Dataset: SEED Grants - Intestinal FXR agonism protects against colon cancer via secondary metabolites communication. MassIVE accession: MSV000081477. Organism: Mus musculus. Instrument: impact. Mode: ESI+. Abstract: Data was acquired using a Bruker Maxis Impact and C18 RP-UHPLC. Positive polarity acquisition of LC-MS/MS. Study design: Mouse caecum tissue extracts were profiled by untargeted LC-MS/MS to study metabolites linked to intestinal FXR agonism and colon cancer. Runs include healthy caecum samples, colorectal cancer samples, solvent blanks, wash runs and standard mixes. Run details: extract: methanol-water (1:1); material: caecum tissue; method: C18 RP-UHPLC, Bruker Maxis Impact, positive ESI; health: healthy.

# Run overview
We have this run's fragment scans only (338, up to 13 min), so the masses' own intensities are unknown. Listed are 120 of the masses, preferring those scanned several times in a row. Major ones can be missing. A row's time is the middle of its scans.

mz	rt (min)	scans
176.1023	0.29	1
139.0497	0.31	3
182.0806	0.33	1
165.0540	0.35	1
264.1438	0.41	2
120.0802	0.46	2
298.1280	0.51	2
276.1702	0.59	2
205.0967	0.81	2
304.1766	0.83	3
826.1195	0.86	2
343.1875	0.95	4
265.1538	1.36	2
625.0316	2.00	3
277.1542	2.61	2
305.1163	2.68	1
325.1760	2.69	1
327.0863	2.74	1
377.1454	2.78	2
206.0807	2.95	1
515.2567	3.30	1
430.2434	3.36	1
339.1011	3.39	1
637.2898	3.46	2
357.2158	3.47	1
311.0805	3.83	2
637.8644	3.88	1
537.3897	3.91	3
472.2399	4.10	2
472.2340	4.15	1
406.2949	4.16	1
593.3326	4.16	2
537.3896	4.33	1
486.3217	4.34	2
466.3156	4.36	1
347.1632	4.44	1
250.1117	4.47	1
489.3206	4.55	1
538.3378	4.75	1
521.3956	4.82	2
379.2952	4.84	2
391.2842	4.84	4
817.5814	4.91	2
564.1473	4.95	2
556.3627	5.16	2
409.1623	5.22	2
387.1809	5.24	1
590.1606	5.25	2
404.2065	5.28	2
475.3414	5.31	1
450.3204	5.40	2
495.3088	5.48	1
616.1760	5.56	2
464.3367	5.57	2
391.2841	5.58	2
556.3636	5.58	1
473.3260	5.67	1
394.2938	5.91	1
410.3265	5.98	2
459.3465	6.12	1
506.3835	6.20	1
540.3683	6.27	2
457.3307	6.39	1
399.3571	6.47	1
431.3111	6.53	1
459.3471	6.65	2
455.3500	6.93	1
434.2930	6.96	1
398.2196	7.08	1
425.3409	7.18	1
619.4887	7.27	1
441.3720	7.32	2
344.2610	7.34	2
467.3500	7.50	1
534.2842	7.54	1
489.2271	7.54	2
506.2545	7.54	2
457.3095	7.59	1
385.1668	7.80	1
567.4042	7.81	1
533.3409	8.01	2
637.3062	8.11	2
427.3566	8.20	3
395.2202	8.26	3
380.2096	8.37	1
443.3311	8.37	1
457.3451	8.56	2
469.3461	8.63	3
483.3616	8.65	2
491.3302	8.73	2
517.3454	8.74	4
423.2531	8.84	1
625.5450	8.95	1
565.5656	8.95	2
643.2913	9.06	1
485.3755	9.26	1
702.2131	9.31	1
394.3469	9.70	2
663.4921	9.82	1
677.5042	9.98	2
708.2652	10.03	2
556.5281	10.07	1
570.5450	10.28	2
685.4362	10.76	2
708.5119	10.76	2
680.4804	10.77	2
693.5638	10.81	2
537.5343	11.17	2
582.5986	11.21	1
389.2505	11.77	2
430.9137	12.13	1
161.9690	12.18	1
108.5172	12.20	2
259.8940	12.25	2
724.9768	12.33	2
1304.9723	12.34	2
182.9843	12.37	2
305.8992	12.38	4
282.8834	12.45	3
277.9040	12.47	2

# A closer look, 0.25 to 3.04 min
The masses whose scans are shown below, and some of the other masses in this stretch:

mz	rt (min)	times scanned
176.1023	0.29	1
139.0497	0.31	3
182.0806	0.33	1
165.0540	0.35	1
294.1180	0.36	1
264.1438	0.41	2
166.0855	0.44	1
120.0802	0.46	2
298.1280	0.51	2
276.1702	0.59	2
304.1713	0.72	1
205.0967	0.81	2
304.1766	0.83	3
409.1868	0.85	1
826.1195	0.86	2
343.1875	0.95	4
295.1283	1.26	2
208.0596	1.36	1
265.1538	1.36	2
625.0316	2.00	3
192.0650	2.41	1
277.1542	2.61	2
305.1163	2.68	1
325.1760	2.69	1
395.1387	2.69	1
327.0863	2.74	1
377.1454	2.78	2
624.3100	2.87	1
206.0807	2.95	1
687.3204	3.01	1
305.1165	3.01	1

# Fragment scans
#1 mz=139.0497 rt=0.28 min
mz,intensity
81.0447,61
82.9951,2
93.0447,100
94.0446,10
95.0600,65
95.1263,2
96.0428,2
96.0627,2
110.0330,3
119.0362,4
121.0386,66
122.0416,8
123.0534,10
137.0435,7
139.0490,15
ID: Likely Urocanic acid, O=C(O)C=Cc1cnc[nH]1 (C6H6N2O2, [M+H]+). Likely class: Azoles.
Peak formulas, by exact mass:
81.0447 C4H5N2+ loss of C2H2O2
93.0447 C5H5N2+ loss of CH2O2
95.0600 C5H7N2+ loss of CO2
121.0386 C6H5N2O+ loss of H2O
Chance of each structure for C6H6N2O2 [M+H]+:
Urocanic acid, O=C(O)C=Cc1cnc[nH]1: 0.79
2-(1H-pyrimidin-6-ylidene)acetic acid, O=C(O)C=C1C=CN=CN1: 0.06
something else: 0.15

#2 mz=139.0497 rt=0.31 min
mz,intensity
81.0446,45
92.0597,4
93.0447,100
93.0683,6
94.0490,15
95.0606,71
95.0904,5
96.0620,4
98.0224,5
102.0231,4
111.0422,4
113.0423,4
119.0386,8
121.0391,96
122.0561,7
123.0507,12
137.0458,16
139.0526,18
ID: Likely Urocanic acid, O=C(O)C=Cc1cnc[nH]1 (C6H6N2O2, [M+H]+). Likely class: Azoles.
Peak formulas, by exact mass:
81.0446 C4H5N2+ loss of C2H2O2
93.0447 C5H5N2+ loss of CH2O2
95.0606 C5H7N2+ loss of CO2
98.0224 C4H4NO2+ loss of C2H3N
121.0391 C6H5N2O+ loss of H2O
Chance of each structure for C6H6N2O2 [M+H]+:
Urocanic acid, O=C(O)C=Cc1cnc[nH]1: 0.76
2-(1H-pyrimidin-6-ylidene)acetic acid, O=C(O)C=C1C=CN=CN1: 0.06
something else: 0.18

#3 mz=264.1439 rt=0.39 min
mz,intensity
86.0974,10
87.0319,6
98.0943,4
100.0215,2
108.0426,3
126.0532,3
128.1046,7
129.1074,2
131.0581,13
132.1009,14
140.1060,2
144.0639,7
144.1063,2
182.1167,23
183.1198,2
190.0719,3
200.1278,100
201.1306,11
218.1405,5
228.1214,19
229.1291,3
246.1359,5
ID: Ion formula probably C11H22NO6+. This scan alone may not settle the call.
Peak formulas, by exact mass:
132.1009 C6H14NO2+ loss of C5H8O4
182.1167 C10H16NO2+
200.1278 C10H18NO3+ loss of CH2O2 + H2O
228.1214 C11H18NO4+ loss of 2 H2O

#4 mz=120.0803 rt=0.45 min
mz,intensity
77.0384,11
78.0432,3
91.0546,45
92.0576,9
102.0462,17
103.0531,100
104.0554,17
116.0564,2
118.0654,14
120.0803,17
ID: Ion formula C8H10N+; adduct and structure open.
Peak formulas, by exact mass:
77.0384 C6H5+ loss of C2H5N
91.0546 C7H7+ loss of CH3N
102.0462 C8H6+•
103.0531 C8H7+ loss of NH3
120.0803 precursor

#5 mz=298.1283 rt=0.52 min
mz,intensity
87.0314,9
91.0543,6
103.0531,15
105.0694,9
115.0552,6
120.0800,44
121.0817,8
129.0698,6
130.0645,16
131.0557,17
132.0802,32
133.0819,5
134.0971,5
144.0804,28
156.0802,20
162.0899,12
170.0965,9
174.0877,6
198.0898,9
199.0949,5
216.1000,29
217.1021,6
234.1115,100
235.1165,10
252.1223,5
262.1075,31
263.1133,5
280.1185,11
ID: Ion C14H20NO6+, likely [M+H]+ of C14H19NO6; structure open. Likely class: Carboxylic acids and derivatives.
Peak formulas, by exact mass:
91.0543 C7H7+
103.0531 C8H7+ loss of C6H13NO6
105.0694 C8H9+ loss of C6H11NO6
120.0800 C8H10N+ loss of C6H10O6
129.0698 C10H9+ loss of C4H11NO6
130.0645 C9H8N+ loss of C5H12O6
132.0802 C9H10N+ loss of C5H10O6
144.0804 C10H10N+ loss of C4H10O6
156.0802 C11H10N+
162.0899 C10H12NO+ loss of C4H8O5
170.0965 C12H12N+
198.0898 C13H12NO+
199.0949 C10H15O4+ loss of C4H5NO2
216.1000 C13H14NO2+
234.1115 C13H16NO3+ loss of CH2O2 + H2O
252.1223 C13H18NO4+ loss of CH2O2
262.1075 C14H16NO4+ loss of 2 H2O
Chance of each structure for C14H19NO6 [M+H]+:
O=C(O)C(Cc1ccccc1)NCC1(O)OCC(O)C1O: 0.28
O=CC(NC(Cc1ccccc1)C(=O)O)C(O)C(O)CO (in silico): 0.05
O=C(O)C(Cc1ccccc1)N=CC(O)C(O)C(O)CO (in silico): 0.03
something else: 0.64

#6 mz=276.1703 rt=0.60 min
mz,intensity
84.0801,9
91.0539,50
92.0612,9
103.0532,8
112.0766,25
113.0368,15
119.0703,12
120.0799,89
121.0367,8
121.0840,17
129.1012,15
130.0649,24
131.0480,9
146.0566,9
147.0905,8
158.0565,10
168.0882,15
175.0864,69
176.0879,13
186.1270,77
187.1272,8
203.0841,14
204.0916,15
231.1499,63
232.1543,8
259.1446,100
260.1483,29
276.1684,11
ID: Ion formula C15H22N3O2+; adduct and structure open. Likely class: Carboxylic acids and derivatives.
Peak formulas, by exact mass:
84.0801 C5H10N+ loss of C10H12N2O2
91.0539 C7H7+ loss of C8H15N3O2
103.0532 C8H7+ loss of C7H15N3O2
120.0799 C8H10N+ loss of C7H12N2O2
129.1012 C6H13N2O+ loss of C9H9NO
130.0649 C9H8N+ loss of C6H14N2O2
131.0480 C9H7O+ loss of C6H15N3O
147.0905 C9H11N2+ loss of C6H11NO2
168.0882 C8H12N2O2+•
175.0864 C10H11N2O+ loss of C5H11NO
186.1270 C13H16N+ loss of C2H6N2O2
276.1684 precursor
Chance of each structure for C15H21N3O2 [M+H]+:
3-(4-aminobutyl)-6-benzylpiperazine-2,5-dione, NCCCCC1NC(=O)C(Cc2ccccc2)NC1=O: 0.17
CC(C)(N)CC1NC(=O)C(Cc2ccccc2)NC1=O (in silico): 0.03
something else: 0.80

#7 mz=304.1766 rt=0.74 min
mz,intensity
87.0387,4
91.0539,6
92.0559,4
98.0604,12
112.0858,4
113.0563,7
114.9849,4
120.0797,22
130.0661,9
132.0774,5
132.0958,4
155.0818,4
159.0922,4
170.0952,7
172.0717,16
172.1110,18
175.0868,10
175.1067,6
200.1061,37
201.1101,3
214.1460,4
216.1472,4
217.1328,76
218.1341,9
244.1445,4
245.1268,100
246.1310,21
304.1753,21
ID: Likely N=C(N)NCCCC1NC(=O)C(Cc2ccccc2)NC1=O or a close isomer (C15H21N5O2, [M+H]+). Likely class: Carboxylic acids and derivatives.
Peak formulas, by exact mass:
91.0539 C7H7+
98.0604 C5H8NO+
120.0797 C8H10N+ loss of C7H12N4O2
170.0952 C12H12N+ loss of C3H10N4O2
172.1110 C12H14N+ loss of C3H8N4O2
175.0868 C10H11N2O+ loss of C5H11N3O
200.1061 C13H14NO+ loss of C2H8N4O
217.1328 C13H17N2O+ loss of C2H5N3O
245.1268 C14H17N2O2+ loss of CH5N3
304.1753 precursor

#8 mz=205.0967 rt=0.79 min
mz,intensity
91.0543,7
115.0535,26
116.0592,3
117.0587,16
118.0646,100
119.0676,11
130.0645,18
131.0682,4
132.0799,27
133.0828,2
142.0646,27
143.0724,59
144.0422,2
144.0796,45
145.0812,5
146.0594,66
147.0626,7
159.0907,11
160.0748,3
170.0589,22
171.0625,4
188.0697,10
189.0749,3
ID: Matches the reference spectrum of Tryptophan. Formula C11H12N2O2, ion [M+H]+, structure NC(Cc1c[nH]c2ccccc12)C(=O)O. (Organoheterocyclic compounds > Indoles and derivatives).
Peak formulas, by exact mass:
91.0543 C7H7+ loss of C4H6N2O2
115.0535 C9H7+ loss of C2H6N2O2
118.0646 C8H8N+ from *c1c[nH]c2ccccc12
130.0645 C9H8N+ indolylmethyl (quinolinium)
132.0799 C9H10N+ from *Cc1c[nH]c2ccccc12
142.0646 C10H8N+ loss of CH5NO2
143.0724 C10H9N+•
144.0796 C10H10N+ loss of CH3NO2
146.0594 C9H8NO+ loss of C2H5NO
159.0907 C10H11N2+ tryptophan immonium
170.0589 C11H8NO+ loss of H2O + NH3
188.0697 C11H10NO2+ loss of NH3

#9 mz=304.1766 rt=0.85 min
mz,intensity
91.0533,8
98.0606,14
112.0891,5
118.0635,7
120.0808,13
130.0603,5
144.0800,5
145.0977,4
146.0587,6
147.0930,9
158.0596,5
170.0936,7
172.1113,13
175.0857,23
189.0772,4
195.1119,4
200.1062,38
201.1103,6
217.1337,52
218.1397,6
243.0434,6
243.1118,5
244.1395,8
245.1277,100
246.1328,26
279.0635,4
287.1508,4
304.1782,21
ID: Likely N=C(N)NCCCC1NC(=O)C(Cc2ccccc2)NC1=O or a close isomer (C15H21N5O2, [M+H]+). Likely class: Carboxylic acids and derivatives.
Peak formulas, by exact mass:
91.0533 C7H7+
98.0606 C5H8NO+
120.0808 C8H10N+ loss of C7H12N4O2
130.0603 C4H8N3O2+ loss of C11H14N2
144.0800 C10H10N+ loss of C5H12N4O2
146.0587 C9H8NO+ loss of C6H14N4O
158.0596 C10H8NO+ loss of C5H14N4O
172.1113 C12H14N+ loss of C3H8N4O2
175.0857 C10H11N2O+ loss of C5H11N3O
195.1119 C10H15N2O2+ loss of C5H7N3
200.1062 C13H14NO+ loss of C2H8N4O
217.1337 C13H17N2O+ loss of C2H5N3O
243.1118 C14H15N2O2+ loss of CH7N3
245.1277 C14H17N2O2+ loss of CH5N3

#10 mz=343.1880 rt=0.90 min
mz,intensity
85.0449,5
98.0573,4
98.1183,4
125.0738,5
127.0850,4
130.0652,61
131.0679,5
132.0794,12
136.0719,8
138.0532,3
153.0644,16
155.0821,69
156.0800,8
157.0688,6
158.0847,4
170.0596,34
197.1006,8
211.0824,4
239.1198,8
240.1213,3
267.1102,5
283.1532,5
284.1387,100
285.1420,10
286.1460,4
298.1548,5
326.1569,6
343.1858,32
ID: [M+H]+ of C17H22N6O2; a weak lead is NC(N)=NCCCC1NC(=O)C(Cc2c[nH]c3ccccc23)NC1=O or something close to it. Likely class: Indoles and derivatives.
Peak formulas, by exact mass:
130.0652 C9H8N+
132.0794 C9H10N+
153.0644 C7H9N2O2+ loss of C10H14N4
156.0800 C11H10N+ loss of C6H13N5O2
170.0596 C11H8NO+ loss of C6H15N5O
283.1532 C16H19N4O+ loss of CH4N2O
284.1387 C16H18N3O2+ loss of CH5N3
343.1858 precursor

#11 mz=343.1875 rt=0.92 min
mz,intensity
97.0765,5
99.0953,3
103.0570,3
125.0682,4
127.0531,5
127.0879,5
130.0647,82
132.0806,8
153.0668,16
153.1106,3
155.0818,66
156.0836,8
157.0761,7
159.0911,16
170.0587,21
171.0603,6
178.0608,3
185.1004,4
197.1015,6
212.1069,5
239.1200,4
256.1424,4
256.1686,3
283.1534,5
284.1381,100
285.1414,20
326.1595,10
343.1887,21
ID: [M+H]+ of C17H22N6O2; a weak lead is NC(N)=NCCCC1NC(=O)C(Cc2c[nH]c3ccccc23)NC1=O or something close to it. Likely class: Indoles and derivatives.
Peak formulas, by exact mass:
97.0765 C5H9N2+
127.0531 C10H7+
130.0647 C9H8N+
132.0806 C9H10N+
155.0818 C7H11N2O2+ loss of C10H12N4
157.0761 C10H9N2+ loss of C7H14N4O2
159.0911 C10H11N2+ loss of C7H12N4O2
170.0587 C11H8NO+ loss of C6H15N5O
197.1015 C8H13N4O2+ loss of C9H10N2
212.1069 C14H14NO+ loss of C3H9N5O
283.1534 C16H19N4O+ loss of CH4N2O
284.1381 C16H18N3O2+ loss of CH5N3
326.1595 C17H20N5O2+ loss of NH3
343.1887 precursor

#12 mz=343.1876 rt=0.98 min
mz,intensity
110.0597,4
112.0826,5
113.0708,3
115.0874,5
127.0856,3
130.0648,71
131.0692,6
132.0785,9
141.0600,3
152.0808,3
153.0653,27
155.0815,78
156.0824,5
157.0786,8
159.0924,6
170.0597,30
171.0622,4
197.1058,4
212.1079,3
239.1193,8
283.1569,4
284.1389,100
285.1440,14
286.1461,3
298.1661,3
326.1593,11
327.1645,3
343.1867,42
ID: [M+H]+ of C17H22N6O2; a weak lead is NC(N)=NCCCC1NC(=O)C(Cc2c[nH]c3ccccc23)NC1=O or something close to it. Likely class: Indoles and derivatives.
Peak formulas, by exact mass:
110.0597 C6H8NO+
130.0648 C9H8N+
153.0653 C7H9N2O2+ loss of C10H14N4
155.0815 C7H11N2O2+ loss of C10H12N4
170.0597 C11H8NO+ loss of C6H15N5O
197.1058 C13H13N2+ loss of C4H10N4O2
284.1389 C16H18N3O2+ loss of CH5N3
326.1593 C17H20N5O2+ loss of NH3
343.1867 precursor

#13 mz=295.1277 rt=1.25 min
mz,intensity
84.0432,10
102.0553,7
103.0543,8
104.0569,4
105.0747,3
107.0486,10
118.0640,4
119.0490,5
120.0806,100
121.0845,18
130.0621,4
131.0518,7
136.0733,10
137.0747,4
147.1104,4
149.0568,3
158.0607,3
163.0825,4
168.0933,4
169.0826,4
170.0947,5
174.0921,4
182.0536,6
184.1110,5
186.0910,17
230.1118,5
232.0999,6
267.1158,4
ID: Ion C14H19N2O5+, likely [M+H]+ of C14H18N2O5; structure open. Likely class: Carboxylic acids and derivatives.
Peak formulas, by exact mass:
84.0432 C4H6NO+
102.0553 C4H8NO2+ loss of C10H11NO3
103.0543 C8H7+ loss of C6H12N2O5
107.0486 C7H7O+ loss of C7H12N2O4
118.0640 C8H8N+ loss of C6H11NO5
119.0490 C8H7O+ loss of C6H12N2O4
120.0806 C8H10N+ loss of C6H9NO5
184.1110 C13H14N+ loss of CH5NO5
186.0910 C12H12NO+ loss of C2H7NO4
Chance of each structure for C14H18N2O5 [M+H]+:
Glutamylphenylalanine, NC(CCC(=O)NC(Cc1ccccc1)C(=O)O)C(=O)O: 0.38
something else: 0.62

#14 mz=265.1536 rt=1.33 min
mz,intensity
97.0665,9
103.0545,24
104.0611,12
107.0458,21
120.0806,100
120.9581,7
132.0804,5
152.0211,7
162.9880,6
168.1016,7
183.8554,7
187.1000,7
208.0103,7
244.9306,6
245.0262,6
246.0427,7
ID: Ion C14H21N2O3+, likely [M+H]+ of C14H20N2O3; structure open. Likely class: Carboxylic acids and derivatives.
Peak formulas, by exact mass:
103.0545 C8H7+ loss of C6H14N2O3
104.0611 C8H8+•
120.0806 C8H10N+ loss of C6H11NO3
132.0804 C9H10N+ loss of C5H11NO3
168.1016 C9H14NO2+ loss of C5H7NO

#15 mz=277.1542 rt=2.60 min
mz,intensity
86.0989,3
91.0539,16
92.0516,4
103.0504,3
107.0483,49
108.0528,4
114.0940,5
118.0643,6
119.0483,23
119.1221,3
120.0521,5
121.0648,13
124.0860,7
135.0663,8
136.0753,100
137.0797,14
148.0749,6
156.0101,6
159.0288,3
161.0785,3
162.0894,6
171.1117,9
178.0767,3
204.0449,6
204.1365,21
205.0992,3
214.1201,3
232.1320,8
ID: Tentative: Cyclo(Tyr-Leu) (C15H20N2O3, [M+H]+), N1C(=O)C(Cc2ccc(O)cc2)NC(=O)C1CC(C)C, or a close isomer. Belongs to Organic acids and derivatives / Carboxylic acids and derivatives.
Peak formulas, by exact mass:
91.0539 C7H7+ loss of C8H14N2O3
107.0483 C7H7O+ loss of C8H14N2O2
118.0643 C8H8N+ loss of C7H13NO3
119.0483 C8H7O+ loss of C7H14N2O2
121.0648 C8H9O+ loss of C7H12N2O2
136.0753 C8H10NO+ loss of C7H11NO2
148.0749 C9H10NO+ loss of C6H11NO2
171.1117 C8H15N2O2+ loss of C7H6O
204.1365 C13H18NO+ loss of C2H3NO2
232.1320 C14H18NO2+ loss of CH3NO

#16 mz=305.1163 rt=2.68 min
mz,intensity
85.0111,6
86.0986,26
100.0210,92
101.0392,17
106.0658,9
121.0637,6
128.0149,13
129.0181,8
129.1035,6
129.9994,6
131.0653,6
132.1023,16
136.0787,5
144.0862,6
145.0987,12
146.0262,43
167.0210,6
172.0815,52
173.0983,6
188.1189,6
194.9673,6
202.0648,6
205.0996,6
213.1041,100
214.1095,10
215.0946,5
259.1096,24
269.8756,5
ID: Ion C12H21N2O5S+, likely [M+H]+ of C12H20N2O5S; structure open. Likely class: Carboxylic acids and derivatives.
Peak formulas, by exact mass:
85.0111 C4H5S+
100.0210 C4H6NS+
121.0637 C8H9O+ loss of C4H12N2O4S
129.0181 C5H5O4+ loss of C7H16N2OS
132.1023 C6H14NO2+ loss of C6H7NO3S
136.0787 C5H14NOS+ loss of C7H7NO4
146.0262 C5H8NO2S+ loss of C7H13NO3
173.0983 C9H17OS+ loss of C3H4N2O4
205.0996 C8H17N2O2S+ loss of C4H4O3
213.1041 C10H17N2OS+ loss of C2H4O4
259.1096 C11H19N2O3S+ loss of CH2O2
Chance of each structure for C12H20N2O5S [M+H]+:
CCC(C)C(NC(=O)C1CSCC(C(=O)O)N1)C(=O)O (in silico): 0.05
CCC(C)C(NC(=O)C1CSC(C)(C(=O)O)N1)C(=O)O (in silico): 0.04
CCC(C)C(NC(=O)C1(C)NC(C(=O)O)CS1)C(=O)O (in silico): 0.03
something else: 0.88

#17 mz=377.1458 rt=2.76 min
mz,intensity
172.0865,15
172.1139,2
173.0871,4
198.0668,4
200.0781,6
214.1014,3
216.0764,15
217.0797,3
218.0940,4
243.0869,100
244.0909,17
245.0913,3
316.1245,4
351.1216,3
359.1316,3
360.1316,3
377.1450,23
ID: [M+H]+ of C17H20N4O6. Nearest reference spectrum Riboflavin, Cc1cc2nc3c(=O)[nH]c(=O)nc-3n(CC(O)C(O)C(O)CO)c2cc1C; the fit is partial, so an isomer is as likely. Compound class: Organoheterocyclic compounds / Pteridines and derivatives.
Peak formulas, by exact mass:
172.0865 C10H10N3+
216.0764 C11H10N3O2+ loss of C6H11NO4
243.0869 C12H11N4O2+ loss of C5H10O4
377.1450 precursor

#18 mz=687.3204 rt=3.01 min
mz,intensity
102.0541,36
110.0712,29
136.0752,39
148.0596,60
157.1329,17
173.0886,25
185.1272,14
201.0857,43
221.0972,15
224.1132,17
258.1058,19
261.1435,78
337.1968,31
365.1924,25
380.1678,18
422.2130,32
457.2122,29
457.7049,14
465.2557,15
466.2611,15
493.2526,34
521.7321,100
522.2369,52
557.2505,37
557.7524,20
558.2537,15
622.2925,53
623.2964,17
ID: Low-mass fragments fit 157.1329 C8H17N2O+, 136.0752 C8H10NO+, 102.0541 C4H8NO2+.

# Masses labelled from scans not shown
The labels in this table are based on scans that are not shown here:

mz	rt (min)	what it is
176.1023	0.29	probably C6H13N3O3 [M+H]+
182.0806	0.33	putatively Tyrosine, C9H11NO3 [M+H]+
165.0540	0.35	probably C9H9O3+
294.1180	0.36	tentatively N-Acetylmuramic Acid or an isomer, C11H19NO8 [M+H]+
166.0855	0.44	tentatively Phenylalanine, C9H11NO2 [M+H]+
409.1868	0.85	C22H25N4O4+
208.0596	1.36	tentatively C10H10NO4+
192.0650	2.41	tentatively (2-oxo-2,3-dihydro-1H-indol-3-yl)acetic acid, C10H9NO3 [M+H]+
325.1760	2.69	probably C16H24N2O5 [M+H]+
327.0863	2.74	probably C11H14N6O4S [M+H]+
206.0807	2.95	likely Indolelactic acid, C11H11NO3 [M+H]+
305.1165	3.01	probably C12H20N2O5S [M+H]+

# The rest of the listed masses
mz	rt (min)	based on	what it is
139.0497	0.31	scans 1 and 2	likely Urocanic acid, C6H6N2O2 [M+H]+
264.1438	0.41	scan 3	tentatively C11H22NO6+
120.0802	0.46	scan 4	C8H10N+
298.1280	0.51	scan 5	probably C14H19NO6 [M+H]+
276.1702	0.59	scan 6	C15H22N3O2+
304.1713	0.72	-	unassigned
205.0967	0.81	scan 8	putatively Tryptophan, C11H12N2O2 [M+H]+
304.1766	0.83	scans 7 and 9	likely N=C(N)NCCCC1NC(=O)C(Cc2ccccc2)NC1=O or an isomer, C15H21N5O2 [M+H]+
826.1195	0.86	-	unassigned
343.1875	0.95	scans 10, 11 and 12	tentatively NC(N)=NCCCC1NC(=O)C(Cc2c[nH]c3ccccc23)NC1=O or an isomer, C17H22N6O2 [M+H]+
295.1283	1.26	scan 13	probably C14H18N2O5 [M+H]+
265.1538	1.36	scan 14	probably C14H20N2O3 [M+H]+
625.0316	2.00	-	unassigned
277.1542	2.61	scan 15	tentatively Cyclo(Tyr-Leu) or an isomer, C15H20N2O3 [M+H]+
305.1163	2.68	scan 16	probably C12H20N2O5S [M+H]+
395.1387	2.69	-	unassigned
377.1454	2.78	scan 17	tentatively Riboflavin or an isomer, C17H20N4O6 [M+H]+
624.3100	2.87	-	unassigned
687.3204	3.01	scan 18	unassigned